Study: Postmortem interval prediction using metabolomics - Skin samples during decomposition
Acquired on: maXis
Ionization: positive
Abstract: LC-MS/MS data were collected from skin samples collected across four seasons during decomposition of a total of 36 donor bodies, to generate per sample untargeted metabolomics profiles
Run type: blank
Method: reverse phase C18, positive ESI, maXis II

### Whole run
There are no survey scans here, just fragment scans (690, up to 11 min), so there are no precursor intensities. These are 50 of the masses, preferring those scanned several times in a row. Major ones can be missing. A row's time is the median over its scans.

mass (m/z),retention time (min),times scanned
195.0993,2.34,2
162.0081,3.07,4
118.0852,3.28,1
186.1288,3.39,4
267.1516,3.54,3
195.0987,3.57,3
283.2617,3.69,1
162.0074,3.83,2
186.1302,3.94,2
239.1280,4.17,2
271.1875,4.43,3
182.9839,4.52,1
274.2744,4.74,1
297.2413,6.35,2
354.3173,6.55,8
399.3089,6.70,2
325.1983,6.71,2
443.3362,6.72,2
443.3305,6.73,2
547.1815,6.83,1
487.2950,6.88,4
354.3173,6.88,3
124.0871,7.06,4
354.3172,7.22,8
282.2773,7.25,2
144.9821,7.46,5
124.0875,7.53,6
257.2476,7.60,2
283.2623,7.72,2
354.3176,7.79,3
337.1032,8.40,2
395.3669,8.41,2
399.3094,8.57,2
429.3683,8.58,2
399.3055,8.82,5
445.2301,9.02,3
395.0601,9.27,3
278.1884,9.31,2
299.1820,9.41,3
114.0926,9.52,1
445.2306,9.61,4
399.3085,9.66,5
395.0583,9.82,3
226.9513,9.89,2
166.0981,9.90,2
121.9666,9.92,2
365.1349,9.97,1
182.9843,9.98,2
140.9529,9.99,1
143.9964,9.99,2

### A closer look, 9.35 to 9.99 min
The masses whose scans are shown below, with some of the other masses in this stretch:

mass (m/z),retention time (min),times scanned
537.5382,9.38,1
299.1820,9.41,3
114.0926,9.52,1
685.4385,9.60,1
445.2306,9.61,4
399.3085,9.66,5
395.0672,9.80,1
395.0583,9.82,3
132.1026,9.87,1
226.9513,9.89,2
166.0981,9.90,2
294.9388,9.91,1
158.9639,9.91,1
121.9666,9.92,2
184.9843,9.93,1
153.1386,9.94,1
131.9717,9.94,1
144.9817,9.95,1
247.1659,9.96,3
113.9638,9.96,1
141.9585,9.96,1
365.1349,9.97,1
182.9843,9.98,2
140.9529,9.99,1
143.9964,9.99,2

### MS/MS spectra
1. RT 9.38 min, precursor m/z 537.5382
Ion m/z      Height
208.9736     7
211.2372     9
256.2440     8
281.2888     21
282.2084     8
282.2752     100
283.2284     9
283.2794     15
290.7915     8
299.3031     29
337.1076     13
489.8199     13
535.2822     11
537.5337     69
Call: Tentative composition C34H69N2O2+. This spectrum alone may not be enough to confirm it. Some main peaks are unassigned, so the spectrum may be mixed.

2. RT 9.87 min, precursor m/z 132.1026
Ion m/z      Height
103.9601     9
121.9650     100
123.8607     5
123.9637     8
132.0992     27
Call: The ion is C6H14NO2+. This scan alone may not settle the call. Some main peaks are unassigned, so the spectrum may be mixed.

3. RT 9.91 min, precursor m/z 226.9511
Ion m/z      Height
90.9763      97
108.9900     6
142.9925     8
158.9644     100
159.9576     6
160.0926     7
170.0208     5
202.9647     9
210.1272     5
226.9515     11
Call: Reads as salt cluster ion. Estimated probability 0.80.

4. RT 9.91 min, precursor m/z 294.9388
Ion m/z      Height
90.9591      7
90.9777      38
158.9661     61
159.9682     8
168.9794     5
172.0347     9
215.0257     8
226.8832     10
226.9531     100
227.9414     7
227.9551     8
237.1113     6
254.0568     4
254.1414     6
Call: Reads as salt cluster ion. Estimated probability 0.97.

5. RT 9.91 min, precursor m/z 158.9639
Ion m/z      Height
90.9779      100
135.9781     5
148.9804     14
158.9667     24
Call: Reads as salt cluster ion. Estimated probability 0.80.

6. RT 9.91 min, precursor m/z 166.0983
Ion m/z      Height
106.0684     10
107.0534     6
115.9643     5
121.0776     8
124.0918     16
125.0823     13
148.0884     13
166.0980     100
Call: The ion is C8H12N3O+. This scan alone may not settle the call.

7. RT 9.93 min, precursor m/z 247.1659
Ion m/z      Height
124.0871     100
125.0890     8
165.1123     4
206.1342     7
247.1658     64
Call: Tentative composition C12H19N6+. Estimated probability 0.74.
Annotated peaks: 124.0871 C6H10N3+ loss of C6H9N3; 247.1658 C12H19N6+ precursor

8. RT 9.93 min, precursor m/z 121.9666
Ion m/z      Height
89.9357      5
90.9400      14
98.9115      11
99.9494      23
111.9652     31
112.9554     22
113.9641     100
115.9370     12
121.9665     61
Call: Reads as inorganic or metal-containing ion. Estimated probability 0.80.

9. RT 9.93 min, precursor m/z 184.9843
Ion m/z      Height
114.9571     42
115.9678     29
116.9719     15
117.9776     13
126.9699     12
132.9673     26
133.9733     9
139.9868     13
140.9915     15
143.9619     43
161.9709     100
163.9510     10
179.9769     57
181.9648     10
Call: Reads as inorganic or metal-containing ion. This scan alone may not settle the call. Estimated probability 0.78.

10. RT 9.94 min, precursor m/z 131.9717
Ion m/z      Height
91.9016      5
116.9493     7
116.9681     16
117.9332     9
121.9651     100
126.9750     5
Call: Reads as inorganic or metal-containing ion. Estimated probability 0.80.

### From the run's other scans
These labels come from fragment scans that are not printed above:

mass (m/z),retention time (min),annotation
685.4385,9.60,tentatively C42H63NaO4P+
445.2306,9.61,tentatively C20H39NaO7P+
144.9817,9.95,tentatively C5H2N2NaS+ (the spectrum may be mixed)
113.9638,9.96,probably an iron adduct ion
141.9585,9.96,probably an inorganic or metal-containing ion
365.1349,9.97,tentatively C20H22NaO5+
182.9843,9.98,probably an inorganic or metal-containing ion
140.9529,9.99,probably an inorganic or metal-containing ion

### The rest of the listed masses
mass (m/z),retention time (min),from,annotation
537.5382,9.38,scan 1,tentatively C34H69N2O2+ (the spectrum may be mixed)
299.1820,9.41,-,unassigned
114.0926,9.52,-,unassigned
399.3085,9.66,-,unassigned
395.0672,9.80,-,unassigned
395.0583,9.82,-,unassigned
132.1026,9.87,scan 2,probably C6H14NO2+ (the spectrum may be mixed)
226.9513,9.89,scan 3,probably a salt cluster ion
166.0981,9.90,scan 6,probably C8H12N3O+
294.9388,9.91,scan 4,probably a salt cluster ion
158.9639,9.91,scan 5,probably a salt cluster ion
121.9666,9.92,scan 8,probably an inorganic or metal-containing ion
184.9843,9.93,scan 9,probably an inorganic or metal-containing ion
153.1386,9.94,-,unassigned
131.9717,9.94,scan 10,probably an inorganic or metal-containing ion
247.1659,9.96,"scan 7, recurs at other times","tentatively C12H19N6+ (perhaps background, or a peak's tail)"
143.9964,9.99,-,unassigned